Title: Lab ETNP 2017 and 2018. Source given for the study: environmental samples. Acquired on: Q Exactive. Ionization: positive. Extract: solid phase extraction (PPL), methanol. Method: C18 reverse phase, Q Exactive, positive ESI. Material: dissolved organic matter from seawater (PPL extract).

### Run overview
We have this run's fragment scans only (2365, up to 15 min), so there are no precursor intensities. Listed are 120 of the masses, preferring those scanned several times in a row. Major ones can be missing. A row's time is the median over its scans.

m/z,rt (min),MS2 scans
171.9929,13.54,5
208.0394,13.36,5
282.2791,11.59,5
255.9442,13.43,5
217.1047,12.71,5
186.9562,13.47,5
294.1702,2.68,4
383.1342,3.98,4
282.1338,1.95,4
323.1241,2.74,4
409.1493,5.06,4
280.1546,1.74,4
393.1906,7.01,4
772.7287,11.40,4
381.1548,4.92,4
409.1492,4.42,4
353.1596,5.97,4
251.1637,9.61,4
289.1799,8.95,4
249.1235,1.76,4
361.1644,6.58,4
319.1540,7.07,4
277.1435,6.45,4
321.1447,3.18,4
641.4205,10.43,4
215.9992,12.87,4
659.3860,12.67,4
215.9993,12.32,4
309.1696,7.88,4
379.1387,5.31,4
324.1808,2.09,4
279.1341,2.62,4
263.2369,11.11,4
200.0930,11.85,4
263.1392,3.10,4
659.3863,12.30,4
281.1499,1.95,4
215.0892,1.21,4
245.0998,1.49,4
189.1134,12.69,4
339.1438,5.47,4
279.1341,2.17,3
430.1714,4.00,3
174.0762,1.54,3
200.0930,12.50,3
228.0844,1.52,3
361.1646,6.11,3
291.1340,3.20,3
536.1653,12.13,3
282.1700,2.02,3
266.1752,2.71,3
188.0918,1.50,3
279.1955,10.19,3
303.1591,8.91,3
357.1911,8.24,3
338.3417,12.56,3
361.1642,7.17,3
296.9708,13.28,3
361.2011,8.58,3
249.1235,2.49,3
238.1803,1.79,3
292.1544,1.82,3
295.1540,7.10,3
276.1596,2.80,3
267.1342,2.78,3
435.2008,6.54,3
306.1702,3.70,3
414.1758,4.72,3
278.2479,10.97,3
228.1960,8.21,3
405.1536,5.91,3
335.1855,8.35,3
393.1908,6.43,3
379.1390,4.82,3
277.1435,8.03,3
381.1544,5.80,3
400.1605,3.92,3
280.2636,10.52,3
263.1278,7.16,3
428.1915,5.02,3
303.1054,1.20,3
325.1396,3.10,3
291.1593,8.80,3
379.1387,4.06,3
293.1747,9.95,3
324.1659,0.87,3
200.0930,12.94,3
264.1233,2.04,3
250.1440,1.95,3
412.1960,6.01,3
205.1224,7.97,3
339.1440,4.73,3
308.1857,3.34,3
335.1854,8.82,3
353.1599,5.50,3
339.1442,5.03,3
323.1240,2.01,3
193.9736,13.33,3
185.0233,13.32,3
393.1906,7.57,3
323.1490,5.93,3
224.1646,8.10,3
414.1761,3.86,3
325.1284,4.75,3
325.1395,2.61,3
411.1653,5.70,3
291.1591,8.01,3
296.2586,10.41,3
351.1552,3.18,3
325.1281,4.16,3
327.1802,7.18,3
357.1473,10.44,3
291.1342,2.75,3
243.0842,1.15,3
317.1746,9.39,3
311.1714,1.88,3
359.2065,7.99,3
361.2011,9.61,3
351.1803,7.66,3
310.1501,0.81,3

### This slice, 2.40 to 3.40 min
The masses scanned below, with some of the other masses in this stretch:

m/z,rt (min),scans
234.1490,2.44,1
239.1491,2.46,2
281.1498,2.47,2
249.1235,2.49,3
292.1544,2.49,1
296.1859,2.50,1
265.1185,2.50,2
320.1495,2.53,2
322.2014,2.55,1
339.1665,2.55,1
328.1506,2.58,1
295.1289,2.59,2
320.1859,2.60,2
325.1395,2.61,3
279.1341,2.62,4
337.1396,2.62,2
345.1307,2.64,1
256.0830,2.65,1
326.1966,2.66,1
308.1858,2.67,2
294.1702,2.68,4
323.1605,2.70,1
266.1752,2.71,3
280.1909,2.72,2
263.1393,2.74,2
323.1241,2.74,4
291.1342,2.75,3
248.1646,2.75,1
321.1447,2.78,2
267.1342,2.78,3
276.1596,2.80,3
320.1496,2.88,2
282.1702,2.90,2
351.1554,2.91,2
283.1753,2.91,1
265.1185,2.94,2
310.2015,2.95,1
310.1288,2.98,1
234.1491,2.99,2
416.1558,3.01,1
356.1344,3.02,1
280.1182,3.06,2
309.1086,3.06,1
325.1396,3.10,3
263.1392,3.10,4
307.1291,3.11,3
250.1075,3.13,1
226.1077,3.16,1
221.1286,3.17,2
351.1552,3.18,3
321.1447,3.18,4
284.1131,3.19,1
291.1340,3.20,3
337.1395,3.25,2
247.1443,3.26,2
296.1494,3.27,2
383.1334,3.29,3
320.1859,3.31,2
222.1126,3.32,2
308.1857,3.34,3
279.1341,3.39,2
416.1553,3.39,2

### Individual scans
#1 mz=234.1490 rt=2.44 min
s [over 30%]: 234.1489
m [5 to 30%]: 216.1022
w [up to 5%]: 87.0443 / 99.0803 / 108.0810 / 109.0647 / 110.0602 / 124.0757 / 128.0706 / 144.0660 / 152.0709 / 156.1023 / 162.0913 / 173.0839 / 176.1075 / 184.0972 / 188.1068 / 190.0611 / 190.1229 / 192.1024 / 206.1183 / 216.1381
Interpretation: The ion is C14H20NO2+. Estimated probability 0.99.
Peaks:
  87.0443 C4H7O2+ loss of C10H13N
  99.0803 C6H11O+ loss of C8H9NO
  108.0810 C7H10N+ loss of C7H10O2
  109.0647 C7H9O+ loss of C7H11NO
  110.0602 C6H8NO+ loss of C8H12O
  124.0757 C7H10NO+ loss of C7H10O
  128.0706 C6H10NO2+ loss of C8H10
  152.0709 C8H10NO2+ loss of C6H10
  156.1023 C8H14NO2+ loss of C6H6
  162.0913 C10H12NO+ loss of C4H8O
  173.0839 C11H11NO+•
  176.1075 C11H14NO+ loss of C3H6O
  188.1068 C12H14NO+ loss of C2H6O
  190.1229 C12H16NO+ loss of C2H4O
  192.1024 C11H14NO2+ loss of C3H6
  206.1183 C12H16NO2+ loss of C2H4
  216.1381 C14H18NO+ loss of H2O
  234.1489 C14H20NO2+ precursor

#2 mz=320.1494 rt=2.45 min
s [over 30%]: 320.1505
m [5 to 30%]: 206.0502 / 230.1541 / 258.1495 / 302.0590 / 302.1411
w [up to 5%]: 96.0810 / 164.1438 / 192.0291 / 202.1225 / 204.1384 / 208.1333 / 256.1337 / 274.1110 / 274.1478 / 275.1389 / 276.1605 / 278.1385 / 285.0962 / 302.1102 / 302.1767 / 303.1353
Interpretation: Ion formula probably C17H22NO5+. Estimated probability 0.80.
Peaks:
  96.0810 C6H10N+
  164.1438 C11H18N+ loss of C6H4O5
  192.0291 C9H6NO4+ loss of C8H16O
  202.1225 C13H16NO+ loss of C4H6O4
  204.1384 C13H18NO+ loss of C4H4O4
  208.1333 C12H18NO2+ loss of C5H4O3
  230.1541 C15H20NO+ loss of C2H2O4
  256.1337 C16H18NO2+ loss of CH2O2 + H2O
  258.1495 C16H20NO2+ loss of CH2O3
  276.1605 C16H22NO3+ loss of CO2
  278.1385 C15H20NO4+ loss of C2H2O
  320.1505 C17H22NO5+ precursor

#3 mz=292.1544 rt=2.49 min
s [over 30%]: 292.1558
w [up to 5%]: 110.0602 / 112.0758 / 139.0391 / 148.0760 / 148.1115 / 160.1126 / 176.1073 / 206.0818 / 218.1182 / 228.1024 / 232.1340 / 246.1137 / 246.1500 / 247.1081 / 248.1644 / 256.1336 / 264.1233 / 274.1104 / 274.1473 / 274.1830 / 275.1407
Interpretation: C16H22NO4+; most likely C16H21NO4 as [M+H]+. No structure assigned. Estimated probability 0.79.
Peaks:
  110.0602 C6H8NO+ loss of C10H14O3
  112.0758 C6H10NO+ loss of C10H12O3
  139.0391 C7H7O3+ loss of C9H15NO
  148.0760 C9H10NO+ loss of C7H12O3
  148.1115 C10H14N+ loss of C6H8O4
  160.1126 C11H14N+ loss of C5H8O4
  176.1073 C11H14NO+ loss of C5H8O3
  206.0818 C11H12NO3+ loss of C5H10O
  218.1182 C13H16NO2+ loss of C3H6O2
  228.1024 C14H14NO2+
  232.1340 C14H18NO2+ loss of C2H4O2
  246.1500 C15H20NO2+ loss of CH2O2
  248.1644 C15H22NO2+ loss of CO2
  256.1336 C16H18NO2+ loss of 2 H2O
  264.1233 C14H18NO4+ loss of C2H4
  292.1558 C16H22NO4+ precursor

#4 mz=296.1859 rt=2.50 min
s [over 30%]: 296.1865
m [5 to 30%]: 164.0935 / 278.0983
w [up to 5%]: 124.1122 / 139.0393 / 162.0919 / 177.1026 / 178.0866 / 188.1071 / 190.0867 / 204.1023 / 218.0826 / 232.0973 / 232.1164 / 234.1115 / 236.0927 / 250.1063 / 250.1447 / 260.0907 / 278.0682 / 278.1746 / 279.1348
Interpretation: The ion is C16H26NO4+. This ion alone may not settle the call.

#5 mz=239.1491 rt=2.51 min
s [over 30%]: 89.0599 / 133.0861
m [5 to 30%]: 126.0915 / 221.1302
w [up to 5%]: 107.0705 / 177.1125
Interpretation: Likely pentaethylene glycol, OCCOCCOCCOCCOCCO (C10H22O6, [M+H]+). Estimated probability 0.82. Likely class: Organooxygen compounds.
Peaks:
  89.0599 C4H9O2+ from *CCOCCO
  107.0705 C4H11O3+ from *OCCOCCO
  133.0861 C6H13O3+ from *CCOCCOCCO
  177.1125 C8H17O4+ from *CCOCCOCCOCCO
Chance of each structure for C10H22O6 [M+H]+:
  pentaethylene glycol, OCCOCCOCCOCCOCCO: 0.82
  not listed: 0.18

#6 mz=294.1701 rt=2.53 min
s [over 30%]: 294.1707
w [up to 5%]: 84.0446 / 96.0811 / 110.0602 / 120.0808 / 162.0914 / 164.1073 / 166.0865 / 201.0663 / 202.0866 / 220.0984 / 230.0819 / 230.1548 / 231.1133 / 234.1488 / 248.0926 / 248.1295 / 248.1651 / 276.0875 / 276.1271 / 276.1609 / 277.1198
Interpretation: Ion formula probably C16H24NO4+.

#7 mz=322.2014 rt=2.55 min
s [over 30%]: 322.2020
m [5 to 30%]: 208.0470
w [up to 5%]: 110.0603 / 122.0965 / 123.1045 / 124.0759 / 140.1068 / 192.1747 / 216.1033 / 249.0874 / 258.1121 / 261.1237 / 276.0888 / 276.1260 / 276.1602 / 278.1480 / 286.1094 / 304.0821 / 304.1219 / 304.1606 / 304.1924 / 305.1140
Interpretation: Ion formula probably C18H28NO4+.

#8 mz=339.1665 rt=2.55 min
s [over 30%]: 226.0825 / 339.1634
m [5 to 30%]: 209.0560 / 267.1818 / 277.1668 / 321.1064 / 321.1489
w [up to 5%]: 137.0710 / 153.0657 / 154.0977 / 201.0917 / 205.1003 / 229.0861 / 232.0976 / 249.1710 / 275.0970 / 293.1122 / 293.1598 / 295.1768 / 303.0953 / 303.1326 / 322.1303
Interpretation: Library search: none. Tentative formulas, best first: C15H23N4O5+, score 0.42. Low-mass fragments fit 154.0977 C7H12N3O+, 153.0657 C7H9N2O2+, 137.0710 C7H9N2O+.

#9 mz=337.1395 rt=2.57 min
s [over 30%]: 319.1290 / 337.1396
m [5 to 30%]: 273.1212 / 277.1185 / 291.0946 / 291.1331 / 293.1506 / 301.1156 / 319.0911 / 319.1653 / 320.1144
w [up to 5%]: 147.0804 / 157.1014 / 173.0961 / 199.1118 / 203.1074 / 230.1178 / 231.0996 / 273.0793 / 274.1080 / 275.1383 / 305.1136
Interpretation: Ion formula probably C16H21N2O6+. Estimated probability 0.85.
Peaks:
  147.0804 C10H11O+ loss of C6H10N2O5
  157.1014 C12H13+ loss of C4H8N2O6
  173.0961 C12H13O+ loss of C4H8N2O5
  199.1118 C14H15O+ loss of C2H6N2O5
  203.1074 C13H15O2+ loss of C3H6N2O4
  230.1178 C14H16NO2+ loss of C2H5NO4
  273.1212 C12H19NO6+•
  274.1080 C15H16NO4+ loss of CH5NO2
  275.1383 C15H19N2O3+ loss of CH2O3
  277.1185 C14H17N2O4+ loss of C2H4O2
  293.1506 C15H21N2O4+ loss of CO2
  305.1136 C15H17N2O5+ loss of CH4O
  319.1290 C16H19N2O5+ loss of H2O
  337.1396 C16H21N2O6+ precursor

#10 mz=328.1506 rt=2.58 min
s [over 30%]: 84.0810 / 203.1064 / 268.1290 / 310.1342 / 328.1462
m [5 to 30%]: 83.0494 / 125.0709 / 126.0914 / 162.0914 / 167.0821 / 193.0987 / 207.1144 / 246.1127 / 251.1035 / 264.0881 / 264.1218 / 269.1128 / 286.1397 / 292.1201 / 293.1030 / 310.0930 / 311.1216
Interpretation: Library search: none. No confident formula. Neutral losses: C2H2O to 286.1397, C2H4O2 to 268.1290, C8H13NO5 to 125.0709. Low-mass fragments fit 167.0821 C8H11N2O2+, 126.0914 C7H12NO+, 125.0709 C6H9N2O+, 84.0810 C5H10N+, 83.0494 C5H7O+. Possible markers: 84.0810 (lysine or pipecolate immonium).

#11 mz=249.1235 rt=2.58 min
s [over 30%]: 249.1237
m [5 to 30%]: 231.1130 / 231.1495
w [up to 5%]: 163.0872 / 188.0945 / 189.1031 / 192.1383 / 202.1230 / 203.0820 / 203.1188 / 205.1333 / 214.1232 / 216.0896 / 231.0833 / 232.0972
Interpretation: The ion is C13H17N2O3+. Estimated probability 0.99.
Peaks:
  163.0872 C9H11N2O+ loss of C4H6O2
  188.0945 C11H12N2O+•
  189.1031 C11H13N2O+ loss of C2H4O2
  203.0820 C11H11N2O2+ loss of C2H6O
  203.1188 C12H15N2O+ loss of CH2O2
  205.1333 C12H17N2O+ loss of CO2
  231.1130 C13H15N2O2+ loss of H2O
  232.0972 C13H14NO3+ loss of NH3
  249.1237 C13H17N2O3+ precursor

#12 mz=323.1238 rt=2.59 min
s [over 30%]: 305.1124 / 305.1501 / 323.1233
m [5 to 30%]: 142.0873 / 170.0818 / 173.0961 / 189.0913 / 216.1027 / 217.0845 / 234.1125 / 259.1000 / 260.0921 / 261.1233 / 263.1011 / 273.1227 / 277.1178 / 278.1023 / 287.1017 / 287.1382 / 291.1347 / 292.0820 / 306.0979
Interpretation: The ion is C15H19N2O6+. Estimated probability 0.99.
Peaks:
  142.0873 C7H12NO2+ loss of C8H7NO4
  170.0818 C8H12NO3+ loss of C7H7NO3
  173.0961 C12H13O+ loss of C3H6N2O5
  189.0913 C12H13O2+ loss of C3H6N2O4
  216.1027 C13H14NO2+ loss of C2H5NO4
  234.1125 C13H16NO3+ loss of C2H3NO3
  260.0921 C14H14NO4+ loss of CH5NO2
  261.1233 C14H17N2O3+ loss of CH2O3
  277.1178 C14H17N2O4+ loss of CH2O2
  278.1023 C14H16NO5+ loss of CH3NO
  292.0820 C14H14NO6+ loss of CH5N
  306.0979 C15H16NO6+ loss of NH3
  323.1233 C15H19N2O6+ precursor

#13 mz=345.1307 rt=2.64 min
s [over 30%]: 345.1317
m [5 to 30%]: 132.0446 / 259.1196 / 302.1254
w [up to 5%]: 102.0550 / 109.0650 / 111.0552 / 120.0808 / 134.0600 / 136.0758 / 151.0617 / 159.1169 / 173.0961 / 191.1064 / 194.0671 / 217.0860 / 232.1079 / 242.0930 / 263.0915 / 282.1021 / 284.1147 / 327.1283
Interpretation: Probably not a sample metabolite as such: calcium adduct ion, CaC11H26N2O6Na+. Estimated probability 0.54.

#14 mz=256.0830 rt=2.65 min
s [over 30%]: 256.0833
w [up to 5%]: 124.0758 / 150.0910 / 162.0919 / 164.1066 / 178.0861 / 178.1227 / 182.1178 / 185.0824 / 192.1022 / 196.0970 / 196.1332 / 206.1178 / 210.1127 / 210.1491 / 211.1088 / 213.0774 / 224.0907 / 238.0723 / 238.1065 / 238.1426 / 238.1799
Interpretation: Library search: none. No confident formula. Neutral losses: H2O to 238.0723, HNCO to 213.0774. Low-mass fragments fit 150.0910 C9H12NO+, 124.0758 C7H10NO+.

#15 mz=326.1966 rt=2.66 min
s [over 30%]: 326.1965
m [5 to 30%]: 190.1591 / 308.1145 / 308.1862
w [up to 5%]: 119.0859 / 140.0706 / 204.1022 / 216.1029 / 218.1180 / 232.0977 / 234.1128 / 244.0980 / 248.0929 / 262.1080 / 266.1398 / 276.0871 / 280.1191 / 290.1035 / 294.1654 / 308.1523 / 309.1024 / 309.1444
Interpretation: Probably not a sample metabolite as such: calcium adduct ion, CaC11H32N3O5+. Estimated probability 0.65.

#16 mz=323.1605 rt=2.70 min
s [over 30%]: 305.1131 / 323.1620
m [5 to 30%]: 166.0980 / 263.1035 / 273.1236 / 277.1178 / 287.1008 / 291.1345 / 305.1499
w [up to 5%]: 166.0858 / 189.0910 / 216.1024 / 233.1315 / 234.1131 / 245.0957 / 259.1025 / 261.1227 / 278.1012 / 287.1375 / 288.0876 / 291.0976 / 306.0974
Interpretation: Ion formula probably C16H23N2O5+. This scan alone may not settle the call. Estimated probability 0.82.
Peaks:
  166.0858 C9H12NO2+ loss of C7H11NO3
  166.0980 C10H14O2+•
  189.0910 C12H13O2+ loss of C4H10N2O3
  216.1024 C13H14NO2+ loss of C3H9NO3
  234.1131 C13H16NO3+ loss of C3H7NO2
  261.1227 C14H17N2O3+ loss of C2H6O2
  263.1035 C13H15N2O4+ loss of C3H8O
  273.1236 C15H17N2O3+
  277.1178 C14H17N2O4+ loss of C2H6O
  291.1345 C15H19N2O4+ loss of CH4O
  305.1499 C16H21N2O4+ loss of H2O
  323.1620 C16H23N2O5+ precursor

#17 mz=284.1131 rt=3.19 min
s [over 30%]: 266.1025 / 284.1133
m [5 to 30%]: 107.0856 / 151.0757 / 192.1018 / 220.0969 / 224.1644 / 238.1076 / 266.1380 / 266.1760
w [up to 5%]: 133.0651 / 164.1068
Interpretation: C13H18NO6+; most likely C13H17NO6 as [M+H]+. No structure assigned. Estimated probability 0.95.
Peaks:
  107.0856 C8H11+ loss of C5H7NO6
  133.0651 C9H9O+ loss of C4H9NO5
  151.0757 C9H11O2+ loss of C4H7NO4
  164.1068 C10H14NO+ loss of C3H4O5
  192.1018 C11H14NO2+ loss of C2H4O4
  220.0969 C12H14NO3+ loss of CH2O2 + H2O
  238.1076 C12H16NO4+ loss of CH2O2
  266.1025 C13H16NO5+ loss of H2O
  284.1133 C13H18NO6+ precursor

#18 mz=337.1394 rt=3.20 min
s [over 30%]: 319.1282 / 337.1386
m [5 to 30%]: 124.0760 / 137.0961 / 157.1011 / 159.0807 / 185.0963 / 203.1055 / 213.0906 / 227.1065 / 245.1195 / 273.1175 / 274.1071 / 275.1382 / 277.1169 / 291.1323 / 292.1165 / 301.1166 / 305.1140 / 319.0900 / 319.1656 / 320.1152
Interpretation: The ion is C16H21N2O6+. Estimated probability 0.99.
Peaks:
  124.0760 C7H10NO+
  137.0961 C9H13O+
  157.1011 C12H13+ loss of C4H8N2O6
  159.0807 C11H11O+ loss of C5H10N2O5
  185.0963 C13H13O+ loss of C3H8N2O5
  213.0906 C14H13O2+ loss of C2H8N2O4
  227.1065 C15H15O2+ loss of CH6N2O4
  274.1071 C15H16NO4+ loss of CH5NO2
  305.1140 C15H17N2O5+ loss of CH4O
  319.1282 C16H19N2O5+ loss of H2O
  337.1386 C16H21N2O6+ precursor

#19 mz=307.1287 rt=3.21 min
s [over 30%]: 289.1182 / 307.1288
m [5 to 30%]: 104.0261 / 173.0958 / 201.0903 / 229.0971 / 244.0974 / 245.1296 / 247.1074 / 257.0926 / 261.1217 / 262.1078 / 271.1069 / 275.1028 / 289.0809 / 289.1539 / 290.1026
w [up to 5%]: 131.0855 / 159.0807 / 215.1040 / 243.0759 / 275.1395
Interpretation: The ion is C15H19N2O5+. Estimated probability 1.00.
Peaks:
  104.0261 C7H4O+•
  131.0855 C10H11+ loss of C5H8N2O5
  159.0807 C11H11O+ loss of C4H8N2O4
  173.0958 C12H13O+ loss of C3H6N2O4
  201.0903 C13H13O2+ loss of C2H6N2O3
  229.0971 C13H13N2O2+ loss of C2H6O3
  243.0759 C13H11N2O3+
  244.0974 C14H14NO3+ loss of CH5NO2
  245.1296 C14H17N2O2+ loss of CH2O3
  247.1074 C13H15N2O3+ loss of C2H4O2
  257.0926 C14H13N2O3+
  262.1078 C14H16NO4+ loss of CH3NO
  271.1069 C15H15N2O3+ loss of 2 H2O
  275.1028 C14H15N2O4+ loss of CH4O
  289.1182 C15H17N2O4+ loss of H2O
  290.1026 C15H16NO5+ loss of NH3
  307.1288 C15H19N2O5+ precursor

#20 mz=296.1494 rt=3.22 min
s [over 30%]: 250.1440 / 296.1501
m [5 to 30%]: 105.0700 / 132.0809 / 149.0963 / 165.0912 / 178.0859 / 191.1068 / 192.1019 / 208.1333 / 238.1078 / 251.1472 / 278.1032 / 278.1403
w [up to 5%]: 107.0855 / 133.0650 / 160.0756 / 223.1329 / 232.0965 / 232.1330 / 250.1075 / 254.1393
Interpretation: C15H22NO5+; most likely C15H21NO5 as [M+H]+. No structure assigned. Estimated probability 0.90.
Peaks:
  105.0700 C8H9+ loss of C7H13NO5
  107.0855 C8H11+ loss of C7H11NO5
  132.0809 C9H10N+ loss of C6H12O5
  133.0650 C9H9O+ loss of C6H13NO4
  149.0963 C10H13O+ loss of C5H9NO4
  160.0756 C10H10NO+ loss of C5H12O4
  165.0912 C10H13O2+ loss of C5H9NO3
  178.0859 C10H12NO2+ loss of C5H10O3
  191.1068 C12H15O2+ loss of C3H7NO3
  192.1019 C11H14NO2+ loss of C4H8O3
  208.1333 C12H18NO2+ loss of C3H4O3
  223.1329 C13H19O3+ loss of C2H3NO2
  232.0965 C13H14NO3+
  232.1330 C14H18NO2+ loss of CH2O2 + H2O
  238.1078 C12H16NO4+ loss of C3H6O
  250.1075 C13H16NO4+ loss of C2H6O
  250.1440 C14H20NO3+ loss of CH2O2
  254.1393 C13H20NO4+ loss of C2H2O
  296.1501 C15H22NO5+ precursor

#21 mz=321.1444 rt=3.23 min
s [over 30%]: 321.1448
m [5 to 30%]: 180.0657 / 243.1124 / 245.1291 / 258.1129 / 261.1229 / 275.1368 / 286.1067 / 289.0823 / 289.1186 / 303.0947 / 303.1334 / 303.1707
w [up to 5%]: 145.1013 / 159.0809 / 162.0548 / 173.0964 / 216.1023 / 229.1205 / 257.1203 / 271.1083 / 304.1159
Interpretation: The ion is C16H21N2O5+. Estimated probability 0.96.
Peaks:
  145.1013 C11H13+ loss of C5H8N2O5
  159.0809 C11H11O+ loss of C5H10N2O4
  162.0548 C9H8NO2+ loss of C7H13NO3
  173.0964 C12H13O+ loss of C4H8N2O4
  180.0657 C9H10NO3+ loss of C7H11NO2
  216.1023 C13H14NO2+ loss of C3H7NO3
  243.1124 C14H15N2O2+ loss of C2H6O3
  245.1291 C14H17N2O2+ loss of C2H4O3
  258.1129 C15H16NO3+ loss of CH5NO2
  261.1229 C14H17N2O3+ loss of C2H4O2
  271.1083 C15H15N2O3+
  286.1067 C16H16NO4+ loss of H2O + NH3
  289.1186 C15H17N2O4+ loss of CH4O
  303.1334 C16H19N2O4+ loss of H2O
  321.1448 C16H21N2O5+ precursor

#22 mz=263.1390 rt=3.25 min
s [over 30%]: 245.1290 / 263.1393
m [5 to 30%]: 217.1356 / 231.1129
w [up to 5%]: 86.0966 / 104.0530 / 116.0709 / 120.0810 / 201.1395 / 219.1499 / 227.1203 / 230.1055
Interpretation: The ion is C14H19N2O3+. Estimated probability 1.00.
Peaks:
  86.0966 C5H12N+ loss of C9H7NO3
  116.0709 C5H10NO2+ loss of C9H9NO
  120.0810 C8H10N+ loss of C6H9NO3
  201.1395 C13H17N2+ loss of CH2O3
  219.1499 C13H19N2O+ loss of CO2
  231.1129 C13H15N2O2+ loss of CH4O
  245.1290 C14H17N2O2+ loss of H2O
  263.1393 C14H19N2O3+ precursor

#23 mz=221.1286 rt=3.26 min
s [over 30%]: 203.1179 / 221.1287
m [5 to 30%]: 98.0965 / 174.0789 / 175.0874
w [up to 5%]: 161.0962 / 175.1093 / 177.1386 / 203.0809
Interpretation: C12H17N2O2+; most likely C12H16N2O2 as [M+H]+. No structure assigned. Estimated probability 0.85.
Peaks:
  98.0965 C6H12N+ loss of C6H5NO2
  161.0962 C11H13O+ loss of CH4N2O
  174.0789 C10H10N2O+•
  175.0874 C10H11N2O+ loss of C2H6O
  177.1386 C11H17N2+ loss of CO2
  203.1179 C12H15N2O+ loss of H2O
  221.1287 C12H17N2O2+ precursor

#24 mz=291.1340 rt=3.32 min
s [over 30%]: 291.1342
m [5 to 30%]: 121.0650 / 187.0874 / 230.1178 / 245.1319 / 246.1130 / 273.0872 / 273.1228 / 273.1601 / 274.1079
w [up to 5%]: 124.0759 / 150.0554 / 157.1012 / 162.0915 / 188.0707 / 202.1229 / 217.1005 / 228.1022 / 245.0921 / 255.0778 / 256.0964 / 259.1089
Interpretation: The ion is C15H19N2O4+. Estimated probability 0.99.
Peaks:
  121.0650 C8H9O+ loss of C7H10N2O3
  124.0759 C7H10NO+ loss of C8H9NO3
  150.0554 C8H8NO2+ loss of C7H11NO2
  157.1012 C12H13+ loss of C3H6N2O4
  162.0915 C10H12NO+ loss of C5H7NO3
  187.0874 C11H11N2O+ loss of C4H8O3
  188.0707 C11H10NO2+ loss of C4H9NO2
  202.1229 C13H16NO+ loss of C2H3NO3
  228.1022 C14H14NO2+ loss of CH5NO2
  230.1178 C14H16NO2+ loss of CH3NO2
  245.0921 C13H13N2O3+ loss of C2H6O
  246.1130 C14H16NO3+ loss of CH3NO
  256.0964 C15H14NO3+ loss of H2O + NH3
  259.1089 C14H15N2O3+ loss of CH4O
  273.1228 C15H17N2O3+ loss of H2O
  274.1079 C15H16NO4+ loss of NH3
  291.1342 C15H19N2O4+ precursor

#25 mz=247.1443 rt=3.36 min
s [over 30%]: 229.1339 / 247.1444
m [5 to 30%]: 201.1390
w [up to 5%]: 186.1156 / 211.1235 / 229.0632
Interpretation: The ion is C14H19N2O2+. Estimated probability 1.00.
Peaks:
  201.1390 C13H17N2+ loss of CH2O2
  211.1235 C14H15N2+ loss of 2 H2O
  229.1339 C14H17N2O+ loss of H2O
  247.1444 C14H19N2O2+ precursor

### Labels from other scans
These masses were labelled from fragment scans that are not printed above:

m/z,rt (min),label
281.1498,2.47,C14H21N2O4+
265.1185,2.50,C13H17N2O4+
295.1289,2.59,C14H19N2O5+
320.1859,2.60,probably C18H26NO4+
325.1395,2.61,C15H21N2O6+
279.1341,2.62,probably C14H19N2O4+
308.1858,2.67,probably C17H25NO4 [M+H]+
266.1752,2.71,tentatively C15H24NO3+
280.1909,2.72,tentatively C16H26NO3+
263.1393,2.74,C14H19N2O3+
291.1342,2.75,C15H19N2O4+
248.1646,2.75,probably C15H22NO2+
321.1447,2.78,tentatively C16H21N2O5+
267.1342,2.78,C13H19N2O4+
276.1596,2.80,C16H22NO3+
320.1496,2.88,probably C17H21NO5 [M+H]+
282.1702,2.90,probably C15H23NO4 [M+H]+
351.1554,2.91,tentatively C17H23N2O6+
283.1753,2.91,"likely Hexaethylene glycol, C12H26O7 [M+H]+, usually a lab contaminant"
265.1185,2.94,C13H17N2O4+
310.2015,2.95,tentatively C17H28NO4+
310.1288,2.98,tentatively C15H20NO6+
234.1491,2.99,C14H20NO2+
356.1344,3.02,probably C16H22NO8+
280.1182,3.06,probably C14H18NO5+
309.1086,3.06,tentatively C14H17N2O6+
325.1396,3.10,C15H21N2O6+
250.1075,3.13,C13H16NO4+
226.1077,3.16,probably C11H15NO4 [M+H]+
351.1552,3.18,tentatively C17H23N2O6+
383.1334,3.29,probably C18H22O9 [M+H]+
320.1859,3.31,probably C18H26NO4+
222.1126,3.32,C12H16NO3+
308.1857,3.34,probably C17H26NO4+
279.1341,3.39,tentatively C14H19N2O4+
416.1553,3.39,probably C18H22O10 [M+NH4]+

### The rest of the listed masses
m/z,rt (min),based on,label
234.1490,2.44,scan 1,C14H20NO2+
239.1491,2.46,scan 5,"likely pentaethylene glycol, C10H22O6 [M+H]+, usually a lab contaminant"
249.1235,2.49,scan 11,C13H17N2O3+
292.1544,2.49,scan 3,probably C16H21NO4 [M+H]+
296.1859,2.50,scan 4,probably C16H26NO4+
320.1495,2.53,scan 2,tentatively C17H22NO5+
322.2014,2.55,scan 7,tentatively C18H28NO4+
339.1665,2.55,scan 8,unlabelled
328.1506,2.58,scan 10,unlabelled
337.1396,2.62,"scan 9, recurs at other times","tentatively C16H21N2O6+ (perhaps background, or a peak's tail)"
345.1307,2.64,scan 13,probably a calcium adduct ion
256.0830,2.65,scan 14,unlabelled
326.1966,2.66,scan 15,probably a calcium adduct ion
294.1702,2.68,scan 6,tentatively C16H24NO4+
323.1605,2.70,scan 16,tentatively C16H23N2O5+
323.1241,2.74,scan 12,C15H19N2O6+
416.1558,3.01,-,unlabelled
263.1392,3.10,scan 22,C14H19N2O3+
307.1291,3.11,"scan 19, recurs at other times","C15H19N2O5+ (perhaps background, or a peak's tail)"
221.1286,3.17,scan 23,probably C12H16N2O2 [M+H]+
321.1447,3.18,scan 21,C16H21N2O5+
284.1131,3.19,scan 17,probably C13H17NO6 [M+H]+
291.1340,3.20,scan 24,C15H19N2O4+
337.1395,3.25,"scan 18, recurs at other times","C16H21N2O6+ (perhaps background, or a peak's tail)"
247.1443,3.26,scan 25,C14H19N2O2+
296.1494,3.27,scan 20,probably C15H21NO5 [M+H]+